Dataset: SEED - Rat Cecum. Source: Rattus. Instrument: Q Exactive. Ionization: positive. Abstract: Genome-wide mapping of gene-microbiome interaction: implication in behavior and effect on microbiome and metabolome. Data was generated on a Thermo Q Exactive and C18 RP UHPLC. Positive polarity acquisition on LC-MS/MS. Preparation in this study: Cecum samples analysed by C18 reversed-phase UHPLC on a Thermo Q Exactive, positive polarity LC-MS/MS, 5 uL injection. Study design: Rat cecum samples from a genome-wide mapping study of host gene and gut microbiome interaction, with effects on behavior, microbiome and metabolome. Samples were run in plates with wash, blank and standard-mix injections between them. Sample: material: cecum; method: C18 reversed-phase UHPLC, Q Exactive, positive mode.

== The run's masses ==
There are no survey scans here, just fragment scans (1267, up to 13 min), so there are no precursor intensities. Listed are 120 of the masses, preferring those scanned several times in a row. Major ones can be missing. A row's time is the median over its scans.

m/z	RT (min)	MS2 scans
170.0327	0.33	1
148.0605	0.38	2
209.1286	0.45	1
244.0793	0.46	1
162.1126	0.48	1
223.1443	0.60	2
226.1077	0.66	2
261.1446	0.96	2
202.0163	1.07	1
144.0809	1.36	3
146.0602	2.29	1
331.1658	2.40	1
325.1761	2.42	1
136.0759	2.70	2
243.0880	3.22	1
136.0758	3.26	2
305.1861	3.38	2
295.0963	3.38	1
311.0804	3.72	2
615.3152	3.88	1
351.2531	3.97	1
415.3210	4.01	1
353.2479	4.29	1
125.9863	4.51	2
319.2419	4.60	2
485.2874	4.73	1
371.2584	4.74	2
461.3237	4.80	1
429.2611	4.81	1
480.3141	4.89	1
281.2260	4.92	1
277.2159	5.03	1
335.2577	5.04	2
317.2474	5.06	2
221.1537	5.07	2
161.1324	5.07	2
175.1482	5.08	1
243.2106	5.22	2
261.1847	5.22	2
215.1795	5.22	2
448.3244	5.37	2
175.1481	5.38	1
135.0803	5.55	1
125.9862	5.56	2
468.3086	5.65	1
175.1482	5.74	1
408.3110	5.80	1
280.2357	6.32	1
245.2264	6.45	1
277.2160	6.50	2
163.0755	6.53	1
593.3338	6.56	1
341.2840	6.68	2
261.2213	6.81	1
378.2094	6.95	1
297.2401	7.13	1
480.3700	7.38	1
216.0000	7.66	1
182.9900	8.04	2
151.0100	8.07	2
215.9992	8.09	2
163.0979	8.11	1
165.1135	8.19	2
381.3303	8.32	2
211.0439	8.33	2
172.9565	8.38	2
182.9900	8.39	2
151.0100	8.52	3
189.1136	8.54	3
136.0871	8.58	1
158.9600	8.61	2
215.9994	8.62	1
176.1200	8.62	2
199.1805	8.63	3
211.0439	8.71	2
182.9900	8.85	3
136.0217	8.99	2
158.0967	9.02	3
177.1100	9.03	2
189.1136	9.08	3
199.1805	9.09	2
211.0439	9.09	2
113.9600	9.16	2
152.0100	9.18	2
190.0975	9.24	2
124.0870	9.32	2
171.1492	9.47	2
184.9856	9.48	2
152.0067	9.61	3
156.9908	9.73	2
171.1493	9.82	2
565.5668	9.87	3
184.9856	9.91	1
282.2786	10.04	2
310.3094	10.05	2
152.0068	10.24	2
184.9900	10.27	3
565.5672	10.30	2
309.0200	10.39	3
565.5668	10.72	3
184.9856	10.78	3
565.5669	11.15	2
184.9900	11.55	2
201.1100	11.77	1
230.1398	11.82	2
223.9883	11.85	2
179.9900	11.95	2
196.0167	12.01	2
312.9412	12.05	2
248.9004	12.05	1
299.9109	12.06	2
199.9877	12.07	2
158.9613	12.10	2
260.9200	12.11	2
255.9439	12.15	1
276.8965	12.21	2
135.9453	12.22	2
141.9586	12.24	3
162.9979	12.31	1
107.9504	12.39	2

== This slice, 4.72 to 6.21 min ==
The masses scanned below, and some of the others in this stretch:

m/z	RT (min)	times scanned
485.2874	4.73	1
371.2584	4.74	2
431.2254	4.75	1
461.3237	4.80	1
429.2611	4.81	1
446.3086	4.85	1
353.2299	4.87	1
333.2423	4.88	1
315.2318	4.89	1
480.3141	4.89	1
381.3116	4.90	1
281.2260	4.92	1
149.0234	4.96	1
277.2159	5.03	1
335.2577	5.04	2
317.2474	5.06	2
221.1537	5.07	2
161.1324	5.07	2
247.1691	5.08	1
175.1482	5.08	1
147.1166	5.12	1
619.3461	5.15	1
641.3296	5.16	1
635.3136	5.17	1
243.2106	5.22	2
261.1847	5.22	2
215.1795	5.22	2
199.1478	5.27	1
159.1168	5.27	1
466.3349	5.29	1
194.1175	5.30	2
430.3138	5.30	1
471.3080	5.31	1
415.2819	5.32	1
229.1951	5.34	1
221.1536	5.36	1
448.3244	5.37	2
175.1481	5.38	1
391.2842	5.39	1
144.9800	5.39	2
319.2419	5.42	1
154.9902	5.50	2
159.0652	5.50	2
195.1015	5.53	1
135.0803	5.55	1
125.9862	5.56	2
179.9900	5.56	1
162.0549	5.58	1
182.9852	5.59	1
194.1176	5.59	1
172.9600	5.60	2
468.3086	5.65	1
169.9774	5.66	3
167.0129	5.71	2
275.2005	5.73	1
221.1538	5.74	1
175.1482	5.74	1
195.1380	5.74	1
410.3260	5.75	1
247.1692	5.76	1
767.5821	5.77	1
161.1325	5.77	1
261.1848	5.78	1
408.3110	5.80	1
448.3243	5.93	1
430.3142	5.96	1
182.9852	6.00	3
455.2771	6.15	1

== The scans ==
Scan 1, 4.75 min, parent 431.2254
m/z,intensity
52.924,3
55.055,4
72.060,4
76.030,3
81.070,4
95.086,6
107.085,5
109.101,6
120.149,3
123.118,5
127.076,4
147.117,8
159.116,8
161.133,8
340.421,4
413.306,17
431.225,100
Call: Low-mass fragments fit 161.133 C12H17+, 147.117 C11H15+, 123.118 C9H15+, 109.101 C8H13+, 107.085 C8H11+, 95.086 C7H11+, 81.070 C6H9+, 55.055 C4H7+.

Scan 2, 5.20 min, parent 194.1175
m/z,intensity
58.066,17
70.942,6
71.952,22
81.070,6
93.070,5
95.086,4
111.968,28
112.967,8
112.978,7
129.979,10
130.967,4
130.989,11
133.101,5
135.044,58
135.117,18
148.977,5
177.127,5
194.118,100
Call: Likely formula C11H16NO2 ([M]+, ion C11H16NO2+). Confidence 0.72.
Peak assignments:
- 58.066 = C3H8N+ (C8H8O2 lost)
- 81.070 = C6H9+ (C5H7NO2 lost)
- 93.070 = C7H9+ (C4H7NO2 lost)
- 95.086 = C7H11+ (C4H5NO2 lost)
- 133.101 = C10H13+ (CH3NO2 lost)
- 135.044 = C8H7O2+ (C3H9N lost)
- 135.117 = C10H15+ (CHNO2 lost)
- 194.118 = C11H16NO2+ (precursor)
Structure candidates for C11H16NO2 [M]+, most likely first:
- (4-carboxyphenyl)methyl-trimethylazanium, C[N+](C)(C)Cc1ccc(C(=O)O)cc1 (0.53)
- not listed (0.47)

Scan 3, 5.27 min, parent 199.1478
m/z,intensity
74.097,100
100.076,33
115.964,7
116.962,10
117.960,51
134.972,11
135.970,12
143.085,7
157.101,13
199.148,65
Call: Composition C15H19+; not identified further. A better scan would help confirm this. Much of the strong signal is not assigned to this ion.

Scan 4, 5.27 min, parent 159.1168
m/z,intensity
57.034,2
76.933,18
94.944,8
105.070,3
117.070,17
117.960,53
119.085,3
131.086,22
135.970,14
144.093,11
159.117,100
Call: Composition C12H15+; not identified further. A better scan would help confirm this.

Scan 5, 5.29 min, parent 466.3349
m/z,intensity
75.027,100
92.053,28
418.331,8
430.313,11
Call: [M+H]+ of C27H47NO3S; a weak lead is CSCCNC(=O)CCC(C)C1CCC2C3C(O)CC4CC(O)CCC4(C)C3CCC12C or something close to it. Confidence 0.51.
Peak assignments:
- 75.027 = C3H7S+
- 92.053 = C3H10NS+
- 418.331 = C26H44NO3+ (CH4S lost)
- 430.313 = C27H44NOS+ (2 H2O lost)
Structure candidates for C27H47NO3S [M+H]+, most likely first:
- CSCCNC(=O)CCC(C)C1CCC2C3C(O)CC4CC(O)CCC4(C)C3CCC12C (0.20)
- CSCCNC(=O)CCC(C)C1CCC2C3CCC4CC(O)CCC4(C)C3CC(O)C12C (0.08)
- CSCCNC(=O)CCC(C)C1CCC2C3CC(O)C4CC(O)CCC4(C)C3CCC12C (in silico) (0.05)
- not listed (0.67)

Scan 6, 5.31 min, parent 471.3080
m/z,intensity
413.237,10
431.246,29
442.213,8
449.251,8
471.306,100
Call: Tentative composition C27H44NaO5+. A better scan would help confirm this.

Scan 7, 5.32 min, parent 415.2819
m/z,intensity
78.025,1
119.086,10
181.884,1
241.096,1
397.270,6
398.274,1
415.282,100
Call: Tentative composition C24H40NaO4+. Confidence 0.82.
Peak assignments:
- 119.086 = C9H11+
- 397.270 = C24H38NaO3+ (H2O lost)
- 415.282 = C24H40NaO4+ (precursor)
Structure candidates for C24H40O4 [M+Na]+, most likely first:
- CCCCCC(C)(C)C(O)C=CC1C(C)CC(=O)C1CC=CCCCC(=O)O (0.11)
- CCCCC1(C(O)C=CC2CCC(=O)C2CCCCCCCC(=O)O)CCC1 (0.07)
- not listed (0.82)

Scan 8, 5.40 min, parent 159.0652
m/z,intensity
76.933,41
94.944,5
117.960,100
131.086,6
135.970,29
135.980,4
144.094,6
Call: Likely inorganic or metal-containing ion. Confidence 0.80.

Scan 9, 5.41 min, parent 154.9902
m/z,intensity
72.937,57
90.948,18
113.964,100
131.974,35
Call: Likely inorganic or metal-containing ion. Confidence 0.80.

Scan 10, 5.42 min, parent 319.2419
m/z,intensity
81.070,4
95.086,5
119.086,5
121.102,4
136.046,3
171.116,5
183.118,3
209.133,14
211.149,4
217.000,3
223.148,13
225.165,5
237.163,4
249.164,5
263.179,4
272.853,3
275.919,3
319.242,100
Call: Tentative composition C24H31+. Confidence 0.56.
Peak assignments:
- 81.070 = C6H9+
- 95.086 = C7H11+
- 119.086 = C9H11+
- 121.102 = C9H13+ (C15H18 lost)
- 183.118 = C14H15+ (C10H16 lost)
- 209.133 = C16H17+ (C8H14 lost)
- 223.148 = C17H19+ (C7H12 lost)
- 225.165 = C17H21+ (C7H10 lost)
- 237.163 = C18H21+ (C6H10 lost)
- 249.164 = C19H21+ (C5H10 lost)
- 263.179 = C20H23+ (C4H8 lost)
- 319.242 = C24H31+ (precursor)

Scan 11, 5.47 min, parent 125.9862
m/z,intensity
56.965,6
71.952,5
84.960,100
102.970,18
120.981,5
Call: Reads as calcium adduct ion (CaC3H4NO2+). Confidence 0.65.

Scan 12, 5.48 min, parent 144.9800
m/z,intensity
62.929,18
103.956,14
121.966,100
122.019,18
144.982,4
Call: Likely inorganic or metal-containing ion. Confidence 0.80.

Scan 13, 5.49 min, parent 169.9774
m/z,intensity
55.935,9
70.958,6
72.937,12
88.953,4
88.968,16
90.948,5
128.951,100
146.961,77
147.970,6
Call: Likely inorganic or metal-containing ion. Confidence 0.80.

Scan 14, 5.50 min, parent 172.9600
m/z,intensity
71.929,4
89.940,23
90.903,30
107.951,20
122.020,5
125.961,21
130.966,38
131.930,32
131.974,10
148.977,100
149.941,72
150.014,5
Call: Likely inorganic or metal-containing ion. Confidence 0.80.

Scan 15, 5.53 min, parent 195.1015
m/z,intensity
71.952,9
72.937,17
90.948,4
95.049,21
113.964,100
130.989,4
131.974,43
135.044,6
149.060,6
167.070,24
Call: Likely formula C11H14O3 ([M+H]+, ion C11H15O3+). Much of the strong signal is not assigned to this ion.

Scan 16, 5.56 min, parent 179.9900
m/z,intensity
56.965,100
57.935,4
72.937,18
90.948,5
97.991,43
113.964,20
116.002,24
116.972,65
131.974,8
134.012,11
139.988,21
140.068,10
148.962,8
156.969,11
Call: Likely inorganic or metal-containing ion. Confidence 0.80.

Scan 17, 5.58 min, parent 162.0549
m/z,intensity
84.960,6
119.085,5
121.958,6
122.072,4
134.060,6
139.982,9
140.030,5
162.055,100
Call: Likely formula C9H7NO2 ([M+H]+, ion C9H8NO2+).

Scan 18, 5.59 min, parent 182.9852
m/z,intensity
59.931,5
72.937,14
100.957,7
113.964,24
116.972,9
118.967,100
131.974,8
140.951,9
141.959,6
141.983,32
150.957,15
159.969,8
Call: Likely inorganic or metal-containing ion. Confidence 0.80.

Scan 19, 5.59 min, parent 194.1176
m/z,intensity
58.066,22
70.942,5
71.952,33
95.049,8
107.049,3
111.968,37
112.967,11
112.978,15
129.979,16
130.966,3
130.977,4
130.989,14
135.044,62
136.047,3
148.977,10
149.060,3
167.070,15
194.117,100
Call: Likely formula C11H16NO2 ([M]+, ion C11H16NO2+).

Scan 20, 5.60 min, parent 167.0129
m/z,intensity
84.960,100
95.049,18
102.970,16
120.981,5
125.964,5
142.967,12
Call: Likely inorganic or metal-containing ion. Confidence 0.80.

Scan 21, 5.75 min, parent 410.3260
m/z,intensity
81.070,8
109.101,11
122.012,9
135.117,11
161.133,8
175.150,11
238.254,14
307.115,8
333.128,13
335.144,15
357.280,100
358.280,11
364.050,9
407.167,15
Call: Likely formula C24H40O4 ([M+NH4]+, ion C24H44NO4+). Confidence 0.71.
Peak assignments:
- 81.070 = C6H9+
- 109.101 = C8H13+
- 135.117 = C10H15+
- 161.133 = C12H17+
- 238.254 = C16H32N+ (C8H12O4 lost)
- 357.280 = C24H37O2+ (2 H2O + NH3 lost)
Structure candidates for C24H40O4 [M+NH4]+, most likely first:
- CC(CCC(=O)O)C1CCC2C3CCC4CC(O)CCC4(C)C3C(O)CC12C (0.07)
- 11beta,12beta-Dihydroxy-5beta-cholan-24-oic Acid, CC(CCC(=O)O)C1CCC2C3CCC4CCCCC4(C)C3C(O)C(O)C12C (0.05)
- Hyodeoxycholic acid, CC(CCC(=O)O)C1CCC2C3CC(O)C4CC(O)CCC4(C)C3CCC12C (0.04)
- Deoxycholic acid, CC(CCC(=O)O)C1CCC2C3CCC4CC(O)CCC4(C)C3CC(O)C12C (0.04)
- ChenoDeoxyCholic acid, CC(CCC(=O)O)C1CCC2C3C(O)CC4CC(O)CCC4(C)C3CCC12C (0.03)
- not listed (0.77)

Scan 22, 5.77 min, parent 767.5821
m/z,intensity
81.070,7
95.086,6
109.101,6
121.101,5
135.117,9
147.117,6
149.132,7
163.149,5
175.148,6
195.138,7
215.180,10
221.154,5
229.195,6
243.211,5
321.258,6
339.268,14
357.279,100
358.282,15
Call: [M+H]+ of C48H78O7; a weak lead is CC(CCC(=O)OC1CCC2(C)C(CCC3C2CC(O)C2(C)C(C(C)CCC(=O)O)CCC32)C1)C1CCC2C3CCC4CC(O)CCC4(C)C3CC(O)C12C or something close to it. Confidence 0.51. Likely class: Steroids and steroid derivatives.
Peak assignments:
- 81.070 = C6H9+
- 95.086 = C7H11+
- 109.101 = C8H13+
- 121.101 = C9H13+
- 135.117 = C10H15+
- 147.117 = C11H15+
- 149.132 = C11H17+
- 163.149 = C12H19+
- 175.148 = C13H19+
- 195.138 = C12H19O2+
- 215.180 = C16H23+
- 221.154 = C14H21O2+
- 229.195 = C17H25+
- 243.211 = C18H27+
- 321.258 = C24H33+
- 339.268 = C24H35O+
- 357.279 = C24H37O2+

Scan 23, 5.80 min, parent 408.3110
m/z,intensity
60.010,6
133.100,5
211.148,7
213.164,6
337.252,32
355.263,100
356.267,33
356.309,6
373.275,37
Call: Likely formula C24H38O4 ([M+NH4]+, ion C24H42NO4+). Confidence 0.94.
Peak assignments:
- 211.148 = C16H19+
- 213.164 = C16H21+
- 337.252 = C24H33O+
- 355.263 = C24H35O2+ (2 H2O + NH3 lost)
- 373.275 = C24H37O3+ (H2O + NH3 lost)
Structure candidates for C24H38O4 [M+NH4]+, most likely first:
- 12alpha-hydroxy-3-oxo-5beta-cholan-24-oate, CC(CCC(=O)O)C1CCC2C3CCC4CC(=O)CCC4(C)C3CC(O)C12C (0.28)
- 7alpha-hydroxy-3-oxo-5beta-cholan-24-oate, CC(CCC(=O)O)C1CCC2C3C(O)CC4CC(=O)CCC4(C)C3CCC12C (0.21)
- CC(CCC(=O)O)C1CCC2C3CC(=O)C4CC(O)CCC4(C)C3CCC12C (0.03)
- not listed (0.48)

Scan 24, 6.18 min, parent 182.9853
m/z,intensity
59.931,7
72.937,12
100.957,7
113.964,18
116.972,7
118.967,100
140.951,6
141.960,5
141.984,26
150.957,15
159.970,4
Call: Likely inorganic or metal-containing ion. Confidence 0.80.

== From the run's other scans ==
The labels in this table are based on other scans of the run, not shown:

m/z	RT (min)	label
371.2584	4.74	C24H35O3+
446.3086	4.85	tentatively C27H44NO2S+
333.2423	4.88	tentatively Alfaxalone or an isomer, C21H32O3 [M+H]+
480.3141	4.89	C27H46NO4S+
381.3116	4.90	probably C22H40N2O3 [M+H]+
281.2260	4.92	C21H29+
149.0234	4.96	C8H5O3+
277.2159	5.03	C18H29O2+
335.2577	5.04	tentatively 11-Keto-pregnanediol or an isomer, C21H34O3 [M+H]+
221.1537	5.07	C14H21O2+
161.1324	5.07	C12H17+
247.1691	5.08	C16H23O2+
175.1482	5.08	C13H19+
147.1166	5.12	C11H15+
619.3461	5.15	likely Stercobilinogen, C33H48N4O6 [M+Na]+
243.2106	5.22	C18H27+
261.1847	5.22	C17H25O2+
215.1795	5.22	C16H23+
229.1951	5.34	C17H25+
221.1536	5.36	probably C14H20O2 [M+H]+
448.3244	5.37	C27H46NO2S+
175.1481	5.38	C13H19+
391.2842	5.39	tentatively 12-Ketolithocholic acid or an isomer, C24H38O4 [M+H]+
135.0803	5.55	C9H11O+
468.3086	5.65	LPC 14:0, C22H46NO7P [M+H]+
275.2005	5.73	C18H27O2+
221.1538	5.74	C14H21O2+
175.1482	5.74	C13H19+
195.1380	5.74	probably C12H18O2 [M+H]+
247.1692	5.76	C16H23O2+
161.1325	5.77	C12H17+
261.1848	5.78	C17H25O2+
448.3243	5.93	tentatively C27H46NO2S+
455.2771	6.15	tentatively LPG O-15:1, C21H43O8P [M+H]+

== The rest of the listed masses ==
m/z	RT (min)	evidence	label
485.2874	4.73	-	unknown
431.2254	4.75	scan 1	unknown
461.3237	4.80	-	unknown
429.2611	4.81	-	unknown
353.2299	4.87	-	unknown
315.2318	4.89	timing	probably [M+H-H2O]+ of the molecule that gives 333.2423 (tentatively Alfaxalone or an isomer)
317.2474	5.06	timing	probably [M+H-H2O]+ of the molecule that gives 335.2577 (tentatively 11-Keto-pregnanediol or an isomer)
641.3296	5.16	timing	probably [M+2Na-H]+ of the molecule that gives 619.3461 (likely Stercobilinogen)
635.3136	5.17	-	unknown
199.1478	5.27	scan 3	probably C15H19+ (the spectrum may be mixed)
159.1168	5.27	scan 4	probably C12H15+
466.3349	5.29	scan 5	tentatively CSCCNC(=O)CCC(C)C1CCC2C3C(O)CC4CC(O)CCC4(C)C3CCC12C or an isomer, C27H47NO3S [M+H]+
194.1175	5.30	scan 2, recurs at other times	probably C11H16NO2 [M]+ (perhaps background, or a peak's tail)
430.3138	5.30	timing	probably [M+H-2H2O]+ of the molecule that gives 466.3349 (C27H47NO3S)
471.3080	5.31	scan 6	tentatively C27H44NaO5+
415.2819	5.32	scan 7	tentatively C24H40NaO4+
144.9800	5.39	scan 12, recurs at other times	probably an inorganic or metal-containing ion (perhaps background, or a peak's tail)
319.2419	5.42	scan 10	tentatively C24H31+
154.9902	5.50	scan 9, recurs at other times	probably an inorganic or metal-containing ion (perhaps background, or a peak's tail)
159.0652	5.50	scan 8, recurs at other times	probably an inorganic or metal-containing ion (perhaps background, or a peak's tail)
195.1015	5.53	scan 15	probably C11H14O3 [M+H]+ (the spectrum may be mixed)
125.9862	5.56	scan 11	probably a calcium adduct ion
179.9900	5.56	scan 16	probably an inorganic or metal-containing ion
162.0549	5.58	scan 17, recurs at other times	probably C9H7NO2 [M+H]+ (perhaps background, or a peak's tail)
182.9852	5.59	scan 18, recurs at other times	probably an inorganic or metal-containing ion (perhaps background, or a peak's tail)
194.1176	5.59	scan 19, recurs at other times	probably C11H16NO2 [M]+ (perhaps background, or a peak's tail)
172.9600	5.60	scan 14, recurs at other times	probably an inorganic or metal-containing ion (perhaps background, or a peak's tail)
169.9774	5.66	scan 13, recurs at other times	probably an inorganic or metal-containing ion (perhaps background, or a peak's tail)
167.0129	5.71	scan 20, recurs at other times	probably an inorganic or metal-containing ion (perhaps background, or a peak's tail)
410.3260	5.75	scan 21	probably C24H40O4 [M+NH4]+
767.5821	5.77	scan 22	tentatively CC(CCC(=O)OC1CCC2(C)C(CCC3C2CC(O)C2(C)C(C(C)CCC(=O)O)CCC32)C1)C1CCC2C3CCC4CC(O)CCC4(C)C3CC(O)C12C or an isomer, C48H78O7 [M+H]+
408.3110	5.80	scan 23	probably C24H38O4 [M+NH4]+
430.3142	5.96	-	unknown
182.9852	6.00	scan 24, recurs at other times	probably an inorganic or metal-containing ion (perhaps background, or a peak's tail)

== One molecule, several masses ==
- At 4.88 min, 2 masses probably come from one molecule, tentatively Alfaxalone or an isomer (C21H32O3): 333.2423 [M+H]+ and 315.2318 [M+H-H2O]+.
- At 5.04 min, 2 masses probably come from one molecule, tentatively 11-Keto-pregnanediol or an isomer (C21H34O3): 335.2577 [M+H]+ and 317.2474 [M+H-H2O]+.
- At 5.15 min, 2 masses probably come from one molecule, likely Stercobilinogen (C33H48N4O6): 619.3461 [M+Na]+ and 641.3296 [M+2Na-H]+.
- At 5.29 min, 2 masses probably come from one molecule, tentatively CSCCNC(=O)CCC(C)C1CCC2C3C(O)CC4CC(O)CCC4(C)C3CCC12C or an isomer (C27H47NO3S): 466.3349 [M+H]+ and 430.3138 [M+H-2H2O]+.